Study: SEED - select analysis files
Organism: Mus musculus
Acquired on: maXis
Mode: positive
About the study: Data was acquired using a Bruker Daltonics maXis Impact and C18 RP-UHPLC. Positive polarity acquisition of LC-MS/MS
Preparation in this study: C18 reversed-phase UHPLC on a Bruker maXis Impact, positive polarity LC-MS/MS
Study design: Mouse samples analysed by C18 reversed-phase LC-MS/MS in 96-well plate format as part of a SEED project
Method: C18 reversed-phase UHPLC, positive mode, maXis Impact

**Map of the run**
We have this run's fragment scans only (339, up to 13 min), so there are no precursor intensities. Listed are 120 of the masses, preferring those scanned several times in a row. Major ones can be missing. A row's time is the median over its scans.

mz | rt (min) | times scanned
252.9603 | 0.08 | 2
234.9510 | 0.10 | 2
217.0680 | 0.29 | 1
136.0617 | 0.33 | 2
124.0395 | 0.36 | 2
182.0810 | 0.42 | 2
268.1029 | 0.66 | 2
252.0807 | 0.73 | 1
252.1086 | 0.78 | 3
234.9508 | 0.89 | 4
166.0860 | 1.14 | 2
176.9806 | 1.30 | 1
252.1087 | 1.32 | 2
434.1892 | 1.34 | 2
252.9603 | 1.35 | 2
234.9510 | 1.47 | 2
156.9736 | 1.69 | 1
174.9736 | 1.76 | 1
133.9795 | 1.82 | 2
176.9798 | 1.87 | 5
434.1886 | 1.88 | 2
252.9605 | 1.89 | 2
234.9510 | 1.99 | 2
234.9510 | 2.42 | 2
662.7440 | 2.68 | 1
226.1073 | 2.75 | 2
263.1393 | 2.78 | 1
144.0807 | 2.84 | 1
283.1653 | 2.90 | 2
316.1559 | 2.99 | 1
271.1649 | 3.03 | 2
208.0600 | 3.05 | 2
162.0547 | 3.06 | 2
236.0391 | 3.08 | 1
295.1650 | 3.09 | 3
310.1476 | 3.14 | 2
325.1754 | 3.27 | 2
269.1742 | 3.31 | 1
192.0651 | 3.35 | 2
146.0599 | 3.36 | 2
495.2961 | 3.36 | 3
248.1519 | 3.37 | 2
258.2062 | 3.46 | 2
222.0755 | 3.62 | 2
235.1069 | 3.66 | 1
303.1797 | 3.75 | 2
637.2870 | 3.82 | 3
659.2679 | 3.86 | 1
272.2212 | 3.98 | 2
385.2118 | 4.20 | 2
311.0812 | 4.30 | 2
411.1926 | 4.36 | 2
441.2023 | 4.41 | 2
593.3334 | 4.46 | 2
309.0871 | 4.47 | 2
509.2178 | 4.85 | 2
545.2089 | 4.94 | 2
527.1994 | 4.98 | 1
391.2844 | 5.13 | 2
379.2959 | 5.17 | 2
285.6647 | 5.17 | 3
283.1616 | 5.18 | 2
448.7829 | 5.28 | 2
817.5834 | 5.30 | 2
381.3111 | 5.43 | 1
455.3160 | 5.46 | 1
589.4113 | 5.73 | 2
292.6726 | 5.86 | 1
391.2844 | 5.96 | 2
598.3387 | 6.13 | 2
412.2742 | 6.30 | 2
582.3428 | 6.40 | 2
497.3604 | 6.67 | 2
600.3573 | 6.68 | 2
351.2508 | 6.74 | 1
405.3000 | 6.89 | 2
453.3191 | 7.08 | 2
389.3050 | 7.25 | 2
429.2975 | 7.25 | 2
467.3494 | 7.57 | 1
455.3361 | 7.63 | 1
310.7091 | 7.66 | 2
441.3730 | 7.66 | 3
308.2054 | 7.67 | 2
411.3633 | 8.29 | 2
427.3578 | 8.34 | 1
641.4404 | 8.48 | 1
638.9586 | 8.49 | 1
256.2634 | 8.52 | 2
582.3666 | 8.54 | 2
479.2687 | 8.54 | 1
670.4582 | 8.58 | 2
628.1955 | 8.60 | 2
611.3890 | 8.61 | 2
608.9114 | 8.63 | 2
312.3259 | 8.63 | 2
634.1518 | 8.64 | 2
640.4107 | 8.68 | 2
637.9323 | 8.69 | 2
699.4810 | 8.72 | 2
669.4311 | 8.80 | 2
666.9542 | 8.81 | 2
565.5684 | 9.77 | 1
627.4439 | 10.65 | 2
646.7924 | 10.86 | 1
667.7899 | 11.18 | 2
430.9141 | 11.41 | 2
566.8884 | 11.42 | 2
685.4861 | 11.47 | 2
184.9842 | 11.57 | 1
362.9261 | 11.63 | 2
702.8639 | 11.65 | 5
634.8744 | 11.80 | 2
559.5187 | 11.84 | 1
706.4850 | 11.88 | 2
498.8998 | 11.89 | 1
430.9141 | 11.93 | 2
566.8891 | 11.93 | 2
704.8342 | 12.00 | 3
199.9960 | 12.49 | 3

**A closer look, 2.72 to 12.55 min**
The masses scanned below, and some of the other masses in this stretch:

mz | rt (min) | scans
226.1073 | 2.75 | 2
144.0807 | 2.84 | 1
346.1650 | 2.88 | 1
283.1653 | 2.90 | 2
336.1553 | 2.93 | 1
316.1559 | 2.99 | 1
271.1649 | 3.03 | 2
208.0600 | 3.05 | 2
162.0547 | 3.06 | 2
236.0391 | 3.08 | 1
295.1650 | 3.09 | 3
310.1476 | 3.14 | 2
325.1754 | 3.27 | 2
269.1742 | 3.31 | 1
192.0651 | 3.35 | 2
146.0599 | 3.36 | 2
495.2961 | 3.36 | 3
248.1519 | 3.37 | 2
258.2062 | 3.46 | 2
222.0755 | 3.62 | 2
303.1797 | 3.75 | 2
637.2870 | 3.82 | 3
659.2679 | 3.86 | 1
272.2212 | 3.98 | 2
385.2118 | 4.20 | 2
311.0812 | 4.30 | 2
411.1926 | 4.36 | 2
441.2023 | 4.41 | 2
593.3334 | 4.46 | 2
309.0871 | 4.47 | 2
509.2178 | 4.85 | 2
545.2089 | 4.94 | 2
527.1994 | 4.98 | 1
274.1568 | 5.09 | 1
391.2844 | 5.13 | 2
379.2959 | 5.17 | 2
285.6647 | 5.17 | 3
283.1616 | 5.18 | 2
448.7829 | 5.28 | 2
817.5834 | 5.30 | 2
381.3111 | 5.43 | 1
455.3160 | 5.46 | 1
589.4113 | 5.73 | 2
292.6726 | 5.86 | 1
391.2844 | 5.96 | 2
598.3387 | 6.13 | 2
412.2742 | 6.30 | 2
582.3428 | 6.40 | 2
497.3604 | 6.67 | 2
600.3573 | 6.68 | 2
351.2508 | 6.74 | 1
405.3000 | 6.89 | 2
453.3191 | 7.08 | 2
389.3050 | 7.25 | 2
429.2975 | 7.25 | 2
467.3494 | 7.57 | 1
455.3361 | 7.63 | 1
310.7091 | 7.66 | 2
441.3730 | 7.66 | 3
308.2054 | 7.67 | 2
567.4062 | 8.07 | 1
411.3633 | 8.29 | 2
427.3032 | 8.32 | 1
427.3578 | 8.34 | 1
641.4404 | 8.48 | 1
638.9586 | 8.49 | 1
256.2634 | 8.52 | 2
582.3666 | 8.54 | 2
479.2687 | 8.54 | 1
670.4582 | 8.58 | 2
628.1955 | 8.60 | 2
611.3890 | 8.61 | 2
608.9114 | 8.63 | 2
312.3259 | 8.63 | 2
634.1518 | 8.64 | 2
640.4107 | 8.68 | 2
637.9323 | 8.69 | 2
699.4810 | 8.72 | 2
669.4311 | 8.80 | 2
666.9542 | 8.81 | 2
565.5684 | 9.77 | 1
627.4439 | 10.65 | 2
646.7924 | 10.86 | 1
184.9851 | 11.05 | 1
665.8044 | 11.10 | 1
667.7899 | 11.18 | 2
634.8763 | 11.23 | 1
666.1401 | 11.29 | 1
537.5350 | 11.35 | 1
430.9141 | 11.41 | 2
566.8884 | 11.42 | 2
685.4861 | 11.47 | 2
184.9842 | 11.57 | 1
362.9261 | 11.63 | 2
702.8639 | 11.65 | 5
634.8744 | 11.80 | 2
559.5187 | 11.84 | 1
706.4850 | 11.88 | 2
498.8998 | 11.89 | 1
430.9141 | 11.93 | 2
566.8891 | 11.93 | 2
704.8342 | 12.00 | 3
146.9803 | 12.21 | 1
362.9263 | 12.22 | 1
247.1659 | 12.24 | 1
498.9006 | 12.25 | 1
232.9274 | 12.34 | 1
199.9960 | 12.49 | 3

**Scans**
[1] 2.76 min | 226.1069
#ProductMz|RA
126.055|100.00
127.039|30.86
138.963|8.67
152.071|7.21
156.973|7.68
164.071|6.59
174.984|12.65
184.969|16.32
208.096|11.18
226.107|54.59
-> Likely formula C11H15NO4 ([M+H]+, ion C11H16NO4+). Confidence 0.88.
Peaks:
m/z 226.107 precursor
m/z 208.096 C11H14NO3+ (loss of H2O)
m/z 164.071 C9H10NO2+ (loss of C2H6O2)
m/z 152.071 C8H10NO2+ (loss of C3H6O2)
m/z 127.039 C6H7O3+ (loss of C5H9NO)
m/z 126.055 C6H8NO2+ (loss of C5H8O2)
Ranked candidates for C11H15NO4 [M+H]+:
5-(3-hydroxy-2-methyl-4-oxo-1-pyridinyl)pentanoic acid, Cc1c(O)c(=O)ccn1CCCCC(=O)O (21%)
other (79%)

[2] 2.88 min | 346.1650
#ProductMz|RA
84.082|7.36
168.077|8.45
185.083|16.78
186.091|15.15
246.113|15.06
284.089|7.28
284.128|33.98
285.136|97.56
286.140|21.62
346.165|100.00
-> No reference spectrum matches. No confident formula. Fragments with one fitting formula: 168.077 C7H10N3O2+.

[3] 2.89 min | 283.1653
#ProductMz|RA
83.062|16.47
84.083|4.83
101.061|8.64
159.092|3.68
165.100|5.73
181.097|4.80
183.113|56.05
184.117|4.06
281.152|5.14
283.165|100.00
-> Best ion formula, uncertain: C14H23N2O4+. This ion alone may not settle the call. Confidence 0.78.
Peaks:
m/z 283.165 precursor
m/z 183.113 C9H15N2O2+ (loss of C5H8O2)
m/z 181.097 C9H13N2O2+ (loss of C5H10O2)
m/z 101.061 C5H9O2+ (loss of C9H14N2O2)

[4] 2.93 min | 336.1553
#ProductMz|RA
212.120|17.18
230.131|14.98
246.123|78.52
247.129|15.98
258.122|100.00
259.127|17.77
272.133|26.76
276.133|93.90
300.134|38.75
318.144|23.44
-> Likely formula C16H21N3O5 ([M+H]+, ion C16H22N3O5+). Confidence 0.84.
Peaks:
m/z 318.144 C16H20N3O4+ (loss of H2O)
m/z 300.134 C16H18N3O3+ (loss of 2 H2O)
m/z 276.133 C14H18N3O3+ (loss of C2H4O2)
m/z 246.123 C13H16N3O2+ (loss of C3H6O3)
m/z 230.131 C15H18O2+•
m/z 212.120 C15H16O+•

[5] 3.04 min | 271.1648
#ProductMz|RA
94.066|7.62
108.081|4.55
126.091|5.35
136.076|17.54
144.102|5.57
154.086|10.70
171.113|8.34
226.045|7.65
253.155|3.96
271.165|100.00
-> Likely formula C13H22N2O4 ([M+H]+, ion C13H23N2O4+). Confidence 0.78.
Peaks:
m/z 271.165 precursor
m/z 253.155 C13H21N2O3+ (loss of H2O)
m/z 171.113 C8H15N2O2+ (loss of C5H8O2)
m/z 154.086 C8H12NO2+ (loss of C5H11NO2)
m/z 144.102 C7H14NO2+ (loss of C6H9NO2)
m/z 136.076 C8H10NO+ (loss of C5H13NO3)
m/z 126.091 C7H12NO+ (loss of C6H11NO3)
m/z 108.081 C7H10N+ (loss of C6H13NO4)
m/z 94.066 C6H8N+ (loss of C7H15NO4)
Ranked candidates for C13H22N2O4 [M+H]+:
O=C(O)CCCCN=CCC=NCCCCC(=O)O (in silico) (10%)
other (90%)

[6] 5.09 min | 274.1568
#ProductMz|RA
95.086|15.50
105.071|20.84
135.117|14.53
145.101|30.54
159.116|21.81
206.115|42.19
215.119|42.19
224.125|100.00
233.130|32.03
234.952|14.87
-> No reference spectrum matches. No confident formula. Fragments with one fitting formula: 145.101 C11H13+, 135.117 C10H15+, 95.086 C7H11+.

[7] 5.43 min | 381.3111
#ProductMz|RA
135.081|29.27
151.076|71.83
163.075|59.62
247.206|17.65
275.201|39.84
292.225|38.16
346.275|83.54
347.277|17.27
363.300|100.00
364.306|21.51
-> Best ion formula, uncertain: C22H41N2O3+. Confidence 0.55.
Peaks:
m/z 363.300 C22H39N2O2+ (loss of H2O)
m/z 346.275 C22H36NO2+ (loss of H2O + NH3)
m/z 247.206 C17H27O+ (loss of C5H14N2O2)
m/z 163.075 C10H11O2+
m/z 151.076 C9H11O2+
m/z 135.081 C9H11O+

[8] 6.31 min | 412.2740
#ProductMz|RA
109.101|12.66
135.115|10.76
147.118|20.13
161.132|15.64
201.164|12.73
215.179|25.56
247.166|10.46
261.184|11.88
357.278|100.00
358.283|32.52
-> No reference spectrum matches. No confident formula. Fragments with one fitting formula: 161.132 C12H17+, 109.101 C8H13+.

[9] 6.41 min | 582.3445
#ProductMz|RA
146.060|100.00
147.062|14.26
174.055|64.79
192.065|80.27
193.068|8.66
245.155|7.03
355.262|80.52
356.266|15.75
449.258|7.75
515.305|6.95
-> Likely formula C34H47NO7 ([M+H]+, ion C34H48NO7+). A better scan would help confirm this. Confidence 0.80.
Peaks:
m/z 355.262 C24H35O2+
m/z 192.065 C10H10NO3+
m/z 174.055 C10H8NO2+
m/z 146.060 C9H8NO+
Ranked candidates for C34H47NO7 [M+H]+:
CC(CCC(=O)O)C1CCC2C3C(O)CC4CC(OC(=O)CC5C(=O)Nc6ccccc65)CCC4(C)C3CC(O)C12C (in silico) (16%)
other (84%)

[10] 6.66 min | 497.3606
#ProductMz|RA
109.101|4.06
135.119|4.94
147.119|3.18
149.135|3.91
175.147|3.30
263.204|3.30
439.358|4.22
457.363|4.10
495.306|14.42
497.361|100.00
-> Best ion formula, uncertain: C30H50NaO4+.

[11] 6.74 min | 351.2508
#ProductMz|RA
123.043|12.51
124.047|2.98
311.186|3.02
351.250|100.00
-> Tentatively the lipid FA 18:1;O2 methyl ester (C19H36O4, [M+Na]+). This ion alone may not settle the call. Confidence 0.56.
Peaks:
m/z 351.250 precursor
m/z 123.043 C7H7O2+

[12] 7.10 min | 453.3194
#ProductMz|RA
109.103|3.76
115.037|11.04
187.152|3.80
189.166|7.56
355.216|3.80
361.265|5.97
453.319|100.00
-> Ion formula C24H46NaO6+; adduct and structure open. A better scan would help confirm this.

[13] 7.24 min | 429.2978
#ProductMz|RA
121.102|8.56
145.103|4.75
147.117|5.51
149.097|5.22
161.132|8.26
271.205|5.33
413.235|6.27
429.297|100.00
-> Best ion formula, uncertain: C25H42NaO4+. Confidence 0.68.
Peaks:
m/z 429.297 precursor
m/z 271.205 C19H27O+
m/z 161.132 C12H17+
m/z 149.097 C10H13O+
m/z 147.117 C11H15+
m/z 121.102 C9H13+

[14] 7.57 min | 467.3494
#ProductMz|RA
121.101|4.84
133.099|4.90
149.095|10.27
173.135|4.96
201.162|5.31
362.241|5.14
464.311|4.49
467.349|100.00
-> Best ion formula, uncertain: C29H48NaO3+. Confidence 0.72.
Peaks:
m/z 467.349 precursor
m/z 149.095 C10H13O+
m/z 121.101 C9H13+

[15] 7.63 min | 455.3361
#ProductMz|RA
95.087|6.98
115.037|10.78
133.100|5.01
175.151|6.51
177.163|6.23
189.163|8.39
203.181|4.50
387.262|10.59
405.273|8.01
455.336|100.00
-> Best ion formula, uncertain: C24H48NaO6+. A better scan would help confirm this.

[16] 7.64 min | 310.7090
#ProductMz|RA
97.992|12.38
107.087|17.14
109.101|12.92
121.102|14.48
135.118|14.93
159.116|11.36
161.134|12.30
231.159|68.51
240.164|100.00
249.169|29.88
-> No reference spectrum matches. No confident formula. Fragments with one fitting formula: 109.101 C8H13+.

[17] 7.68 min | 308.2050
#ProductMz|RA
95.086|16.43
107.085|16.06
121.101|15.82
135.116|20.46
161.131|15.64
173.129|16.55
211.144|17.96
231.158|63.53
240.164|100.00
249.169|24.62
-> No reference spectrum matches. No confident formula. Fragments with one fitting formula: 121.101 C9H13+, 95.086 C7H11+.

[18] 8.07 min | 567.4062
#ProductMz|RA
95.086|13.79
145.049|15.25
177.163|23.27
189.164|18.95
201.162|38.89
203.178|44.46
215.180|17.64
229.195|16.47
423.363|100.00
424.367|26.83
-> Best ion formula, uncertain: C36H55O5+. Confidence 0.88.
Peaks:
m/z 423.363 C30H47O+ (loss of C6H8O4)
m/z 229.195 C17H25+
m/z 215.180 C16H23+
m/z 203.178 C15H23+
m/z 189.164 C14H21+
m/z 177.163 C13H21+
m/z 145.049 C6H9O4+
m/z 95.086 C7H11+
Ranked candidates for C36H56O6 [M+H-H2O]+:
CC1=C(O)C(=O)CC(OC2CC(C)(C)CC3C4=CCC5C6(C)CCC(O)C(C)(CO)C6CCC5(C)C4(C)CCC23C)O1 (14%)
other (86%)

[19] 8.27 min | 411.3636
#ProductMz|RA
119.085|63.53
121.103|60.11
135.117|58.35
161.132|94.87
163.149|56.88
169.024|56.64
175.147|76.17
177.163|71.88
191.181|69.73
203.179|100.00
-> Likely formula C29H46O ([M+H]+, ion C29H47O+). Confidence 0.82.
Peaks:
m/z 203.179 C15H23+
m/z 177.163 C13H21+
m/z 163.149 C12H19+
m/z 161.132 C12H17+
m/z 135.117 C10H15+
m/z 119.085 C9H11+
Ranked candidates for C29H46O [M+H]+:
CC1(C)CCC2CCC3(C)C(=CCC4C5(C)CCC(=O)C(C)(C)C5CCC43C)C2C1 (29%)
CC1CCC2(C)CCC3(C)C(=CCC4C5(C)CCC(=O)C(C)C5CCC43C)C2C1C (3%)
other (68%)

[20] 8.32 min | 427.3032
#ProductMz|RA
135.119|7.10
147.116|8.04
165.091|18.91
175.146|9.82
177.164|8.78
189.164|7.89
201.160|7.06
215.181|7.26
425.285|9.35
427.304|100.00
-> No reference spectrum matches. No confident formula. Fragments with one fitting formula: 147.116 C11H15+.

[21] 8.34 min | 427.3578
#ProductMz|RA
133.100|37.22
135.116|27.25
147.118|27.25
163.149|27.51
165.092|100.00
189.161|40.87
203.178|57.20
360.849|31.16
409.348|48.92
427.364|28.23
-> Best ion formula, uncertain: C29H47O2+.

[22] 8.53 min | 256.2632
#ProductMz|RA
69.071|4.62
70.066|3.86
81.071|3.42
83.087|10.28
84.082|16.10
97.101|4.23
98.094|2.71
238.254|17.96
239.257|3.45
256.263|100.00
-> Best ion formula, uncertain: C16H34NO+. The call may need more than this one scan.

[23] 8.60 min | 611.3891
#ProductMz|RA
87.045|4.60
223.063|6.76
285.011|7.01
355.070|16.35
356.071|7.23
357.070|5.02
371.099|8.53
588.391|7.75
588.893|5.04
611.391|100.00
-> Likely siloxane background ion. Confidence 0.95.

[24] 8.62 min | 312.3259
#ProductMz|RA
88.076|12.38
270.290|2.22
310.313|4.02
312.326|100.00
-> Likely formula C20H41NO ([M+H]+, ion C20H42NO+). Confidence 0.71.
Peaks:
m/z 312.326 precursor
m/z 88.076 C4H10NO+
Ranked candidates for C20H41NO [M+H]+:
4-hexadecylmorpholine, CCCCCCCCCCCCCCCCN1CCOCC1 (11%)
other (89%)

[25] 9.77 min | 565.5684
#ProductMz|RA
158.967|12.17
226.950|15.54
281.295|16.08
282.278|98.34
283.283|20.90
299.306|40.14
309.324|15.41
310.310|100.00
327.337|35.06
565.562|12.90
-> Likely N-[2-(hexadecanoylamino)ethyl]octadecanamide, CCCCCCCCCCCCCCCCCC(=O)NCCNC(=O)CCCCCCCCCCCCCCC or a close isomer (C36H72N2O2, [M+H]+). Confidence 0.72.
Peaks:
m/z 565.562 precursor
m/z 327.337 C20H43N2O+
m/z 310.310 C20H40NO+
m/z 299.306 C18H39N2O+
m/z 282.278 C18H36NO+
m/z 281.295 C18H37N2+

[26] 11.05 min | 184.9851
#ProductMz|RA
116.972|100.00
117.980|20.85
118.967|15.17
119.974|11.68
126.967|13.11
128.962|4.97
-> Likely inorganic or metal-containing ion. Confidence 0.80.

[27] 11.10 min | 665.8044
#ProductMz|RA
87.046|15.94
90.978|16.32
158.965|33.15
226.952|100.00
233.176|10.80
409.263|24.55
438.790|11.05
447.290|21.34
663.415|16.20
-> Likely inorganic or metal-containing ion. A better scan would help confirm this. Confidence 0.78.

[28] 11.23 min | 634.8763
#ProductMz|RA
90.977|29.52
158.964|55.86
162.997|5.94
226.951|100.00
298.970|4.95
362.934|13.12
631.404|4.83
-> Likely salt cluster ion. Confidence 0.80.

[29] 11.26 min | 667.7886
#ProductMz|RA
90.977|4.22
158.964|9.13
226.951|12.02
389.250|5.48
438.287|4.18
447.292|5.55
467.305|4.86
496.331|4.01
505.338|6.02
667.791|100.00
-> Likely inorganic or metal-containing ion. A better scan would help confirm this. Confidence 0.76.

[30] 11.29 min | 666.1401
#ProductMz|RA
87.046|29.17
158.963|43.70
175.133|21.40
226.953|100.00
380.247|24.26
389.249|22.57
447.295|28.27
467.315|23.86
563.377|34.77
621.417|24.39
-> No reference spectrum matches. No confident formula.

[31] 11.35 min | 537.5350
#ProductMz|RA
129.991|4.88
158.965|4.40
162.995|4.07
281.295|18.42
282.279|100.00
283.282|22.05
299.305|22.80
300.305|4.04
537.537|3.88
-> Tentatively N-[2-(hexadecanoylamino)ethyl]hexadecanamide, CCCCCCCCCCCCCCCC(=O)NCCNC(=O)CCCCCCCCCCCCCCC or a related isomer (C34H68N2O2, [M+H]+). Confidence 0.68. Class: Fatty Acyls.
Peaks:
m/z 537.537 precursor
m/z 299.305 C18H39N2O+
m/z 282.279 C18H36NO+
m/z 281.295 C18H37N2+

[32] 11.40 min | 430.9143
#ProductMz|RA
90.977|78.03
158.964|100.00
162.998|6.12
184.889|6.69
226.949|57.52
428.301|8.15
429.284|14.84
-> Likely salt cluster ion. Confidence 0.84.

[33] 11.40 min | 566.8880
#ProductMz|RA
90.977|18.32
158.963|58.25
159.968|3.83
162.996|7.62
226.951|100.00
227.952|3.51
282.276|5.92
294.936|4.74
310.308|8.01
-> Likely salt cluster ion. Confidence 0.80.

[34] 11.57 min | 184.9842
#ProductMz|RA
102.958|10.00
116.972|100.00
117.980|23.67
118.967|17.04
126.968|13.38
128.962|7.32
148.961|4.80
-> Likely inorganic or metal-containing ion. Confidence 0.80.

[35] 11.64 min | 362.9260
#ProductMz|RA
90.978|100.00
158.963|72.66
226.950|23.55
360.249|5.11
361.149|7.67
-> Likely salt cluster ion. Confidence 0.80.

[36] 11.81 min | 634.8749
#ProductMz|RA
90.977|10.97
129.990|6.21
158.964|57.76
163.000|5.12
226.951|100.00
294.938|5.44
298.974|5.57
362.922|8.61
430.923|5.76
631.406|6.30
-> Likely salt cluster ion. Confidence 0.80.

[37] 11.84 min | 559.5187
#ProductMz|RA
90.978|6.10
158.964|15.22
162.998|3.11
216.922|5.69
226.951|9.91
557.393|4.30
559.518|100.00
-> Likely inorganic or metal-containing ion. Confidence 0.80.

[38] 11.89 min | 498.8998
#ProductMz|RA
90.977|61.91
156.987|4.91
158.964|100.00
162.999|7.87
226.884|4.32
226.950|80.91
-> Likely salt cluster ion. Confidence 0.96.

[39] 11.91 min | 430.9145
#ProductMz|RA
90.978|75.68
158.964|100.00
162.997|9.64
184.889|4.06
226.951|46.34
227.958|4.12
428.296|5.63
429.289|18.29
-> Likely salt cluster ion. Confidence 0.84.

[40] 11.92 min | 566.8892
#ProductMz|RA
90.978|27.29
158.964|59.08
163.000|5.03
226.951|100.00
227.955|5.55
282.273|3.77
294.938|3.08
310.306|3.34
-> Likely salt cluster ion. Confidence 0.80.

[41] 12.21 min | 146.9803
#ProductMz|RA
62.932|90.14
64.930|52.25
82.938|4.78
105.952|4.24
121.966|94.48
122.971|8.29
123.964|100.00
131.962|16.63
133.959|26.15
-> Likely inorganic or metal-containing ion. Confidence 0.80.

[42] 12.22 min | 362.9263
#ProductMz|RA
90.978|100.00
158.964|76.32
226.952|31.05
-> Likely salt cluster ion. Confidence 0.80.

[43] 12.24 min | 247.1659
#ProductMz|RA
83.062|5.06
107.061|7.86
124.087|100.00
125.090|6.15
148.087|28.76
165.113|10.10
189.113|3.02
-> Best ion formula, uncertain: C12H19N6+. Confidence 0.74.
Peaks:
m/z 165.113 C8H13N4+ (loss of C4H6N2)
m/z 148.087 C8H10N3+ (loss of C4H9N3)
m/z 124.087 C6H10N3+ (loss of C6H9N3)
m/z 107.061 C6H7N2+ (loss of C6H12N4)

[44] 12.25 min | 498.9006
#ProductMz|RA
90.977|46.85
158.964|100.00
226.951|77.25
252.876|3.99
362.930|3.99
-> Likely salt cluster ion. Confidence 0.96.

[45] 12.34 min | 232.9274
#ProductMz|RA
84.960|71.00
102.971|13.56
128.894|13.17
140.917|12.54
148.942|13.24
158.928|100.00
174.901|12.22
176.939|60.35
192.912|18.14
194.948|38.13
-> Likely inorganic or metal-containing ion. Confidence 0.80.

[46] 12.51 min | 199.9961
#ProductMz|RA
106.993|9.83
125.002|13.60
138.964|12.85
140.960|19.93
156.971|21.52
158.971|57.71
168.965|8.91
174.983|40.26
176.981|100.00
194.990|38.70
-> Likely inorganic or metal-containing ion. Confidence 0.80.

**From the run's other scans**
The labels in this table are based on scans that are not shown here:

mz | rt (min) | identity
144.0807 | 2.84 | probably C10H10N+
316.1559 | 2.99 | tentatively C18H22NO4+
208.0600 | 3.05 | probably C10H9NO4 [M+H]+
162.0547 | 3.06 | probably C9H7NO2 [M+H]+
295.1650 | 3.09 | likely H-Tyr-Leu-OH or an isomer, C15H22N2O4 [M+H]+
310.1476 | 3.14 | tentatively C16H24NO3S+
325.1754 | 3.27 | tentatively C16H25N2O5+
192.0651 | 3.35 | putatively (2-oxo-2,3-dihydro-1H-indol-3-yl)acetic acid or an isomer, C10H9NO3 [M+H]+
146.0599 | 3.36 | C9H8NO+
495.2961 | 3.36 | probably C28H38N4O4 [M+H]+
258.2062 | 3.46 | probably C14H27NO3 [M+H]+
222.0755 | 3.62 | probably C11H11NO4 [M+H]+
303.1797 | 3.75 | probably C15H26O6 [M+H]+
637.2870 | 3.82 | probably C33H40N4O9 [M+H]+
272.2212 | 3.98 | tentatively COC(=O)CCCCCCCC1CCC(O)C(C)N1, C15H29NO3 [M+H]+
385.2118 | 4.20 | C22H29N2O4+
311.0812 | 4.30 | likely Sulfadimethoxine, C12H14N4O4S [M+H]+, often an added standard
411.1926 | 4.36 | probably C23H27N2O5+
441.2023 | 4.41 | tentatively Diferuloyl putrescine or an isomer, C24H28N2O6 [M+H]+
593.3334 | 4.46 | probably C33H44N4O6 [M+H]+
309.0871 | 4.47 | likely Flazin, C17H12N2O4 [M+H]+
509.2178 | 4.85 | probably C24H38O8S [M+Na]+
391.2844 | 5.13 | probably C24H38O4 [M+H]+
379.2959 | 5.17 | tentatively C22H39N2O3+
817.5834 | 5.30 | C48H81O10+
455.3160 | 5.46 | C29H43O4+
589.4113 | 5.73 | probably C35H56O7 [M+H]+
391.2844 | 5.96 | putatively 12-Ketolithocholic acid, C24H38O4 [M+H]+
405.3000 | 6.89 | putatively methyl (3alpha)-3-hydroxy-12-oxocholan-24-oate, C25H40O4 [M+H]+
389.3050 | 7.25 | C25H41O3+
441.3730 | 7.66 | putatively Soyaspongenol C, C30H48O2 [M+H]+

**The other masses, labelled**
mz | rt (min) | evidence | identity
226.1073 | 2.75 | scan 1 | probably C11H15NO4 [M+H]+
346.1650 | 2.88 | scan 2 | unlabelled
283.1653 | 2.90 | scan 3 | tentatively C14H23N2O4+
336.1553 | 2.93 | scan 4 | probably C16H21N3O5 [M+H]+
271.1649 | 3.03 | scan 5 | probably C13H22N2O4 [M+H]+
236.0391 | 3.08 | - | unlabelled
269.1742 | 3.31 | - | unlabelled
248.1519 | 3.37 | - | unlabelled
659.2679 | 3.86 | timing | probably [M+Na]+ of the molecule that gives 637.2870 (C33H40N4O9)
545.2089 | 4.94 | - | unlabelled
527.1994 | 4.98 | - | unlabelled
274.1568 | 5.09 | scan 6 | unlabelled
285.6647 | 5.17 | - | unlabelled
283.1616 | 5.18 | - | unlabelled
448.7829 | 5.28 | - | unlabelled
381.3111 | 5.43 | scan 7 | tentatively C22H41N2O3+
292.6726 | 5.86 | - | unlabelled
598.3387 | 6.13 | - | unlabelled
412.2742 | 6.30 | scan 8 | unlabelled
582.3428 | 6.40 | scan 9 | probably C34H47NO7 [M+H]+
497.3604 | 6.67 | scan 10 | tentatively C30H50NaO4+
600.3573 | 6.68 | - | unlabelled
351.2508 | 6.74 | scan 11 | tentatively FA 18:1;O2 methyl ester, C19H36O4 [M+Na]+
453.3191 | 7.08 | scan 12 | probably C24H46NaO6+
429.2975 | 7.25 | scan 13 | tentatively C25H42NaO4+
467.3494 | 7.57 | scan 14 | tentatively C29H48NaO3+
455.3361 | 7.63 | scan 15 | tentatively C24H48NaO6+
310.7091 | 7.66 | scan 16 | unlabelled
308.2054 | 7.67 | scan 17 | unlabelled
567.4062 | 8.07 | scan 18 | tentatively C36H55O5+
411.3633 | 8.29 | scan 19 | probably C29H46O [M+H]+
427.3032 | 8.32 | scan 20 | unlabelled
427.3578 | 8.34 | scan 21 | tentatively C29H47O2+
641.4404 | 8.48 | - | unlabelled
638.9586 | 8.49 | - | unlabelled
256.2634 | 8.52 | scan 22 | tentatively C16H34NO+
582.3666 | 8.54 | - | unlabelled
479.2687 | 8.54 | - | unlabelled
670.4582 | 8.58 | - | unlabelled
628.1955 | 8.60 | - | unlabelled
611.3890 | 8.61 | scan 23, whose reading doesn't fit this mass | unlabelled
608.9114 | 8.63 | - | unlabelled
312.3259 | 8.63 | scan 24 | probably C20H41NO [M+H]+
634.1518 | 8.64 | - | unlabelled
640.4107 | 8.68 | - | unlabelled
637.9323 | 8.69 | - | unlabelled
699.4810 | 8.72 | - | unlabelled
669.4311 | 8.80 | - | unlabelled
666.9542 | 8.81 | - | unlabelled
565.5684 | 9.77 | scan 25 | likely N-[2-(hexadecanoylamino)ethyl]octadecanamide or an isomer, C36H72N2O2 [M+H]+, usually a lab contaminant
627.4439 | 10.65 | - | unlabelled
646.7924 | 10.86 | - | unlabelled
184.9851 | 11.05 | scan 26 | probably an inorganic or metal-containing ion
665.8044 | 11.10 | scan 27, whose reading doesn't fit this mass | unlabelled
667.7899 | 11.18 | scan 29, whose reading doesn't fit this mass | unlabelled
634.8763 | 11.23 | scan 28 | probably a salt cluster ion
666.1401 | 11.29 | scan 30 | unlabelled
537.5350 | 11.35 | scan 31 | tentatively N-[2-(hexadecanoylamino)ethyl]hexadecanamide or an isomer, C34H68N2O2 [M+H]+, usually a lab contaminant
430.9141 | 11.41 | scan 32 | probably a salt cluster ion
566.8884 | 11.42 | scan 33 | probably a salt cluster ion
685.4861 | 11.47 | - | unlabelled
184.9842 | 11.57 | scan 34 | probably an inorganic or metal-containing ion
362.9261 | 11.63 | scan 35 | probably a salt cluster ion
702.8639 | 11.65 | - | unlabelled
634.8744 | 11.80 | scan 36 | probably a salt cluster ion
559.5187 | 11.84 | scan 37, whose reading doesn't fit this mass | unlabelled
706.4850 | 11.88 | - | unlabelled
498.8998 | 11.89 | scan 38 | probably a salt cluster ion
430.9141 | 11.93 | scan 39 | probably a salt cluster ion
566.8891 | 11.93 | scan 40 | probably a salt cluster ion
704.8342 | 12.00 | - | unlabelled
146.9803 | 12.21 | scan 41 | probably an inorganic or metal-containing ion
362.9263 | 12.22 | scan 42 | probably a salt cluster ion
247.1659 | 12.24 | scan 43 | tentatively C12H19N6+
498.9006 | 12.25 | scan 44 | probably a salt cluster ion
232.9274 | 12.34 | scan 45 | probably an inorganic or metal-containing ion
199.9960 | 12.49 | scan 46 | probably an inorganic or metal-containing ion

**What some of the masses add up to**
- At 3.82 min, 2 masses probably come from one molecule, C33H40N4O9: 637.2870 [M+H]+ and 659.2679 [M+Na]+.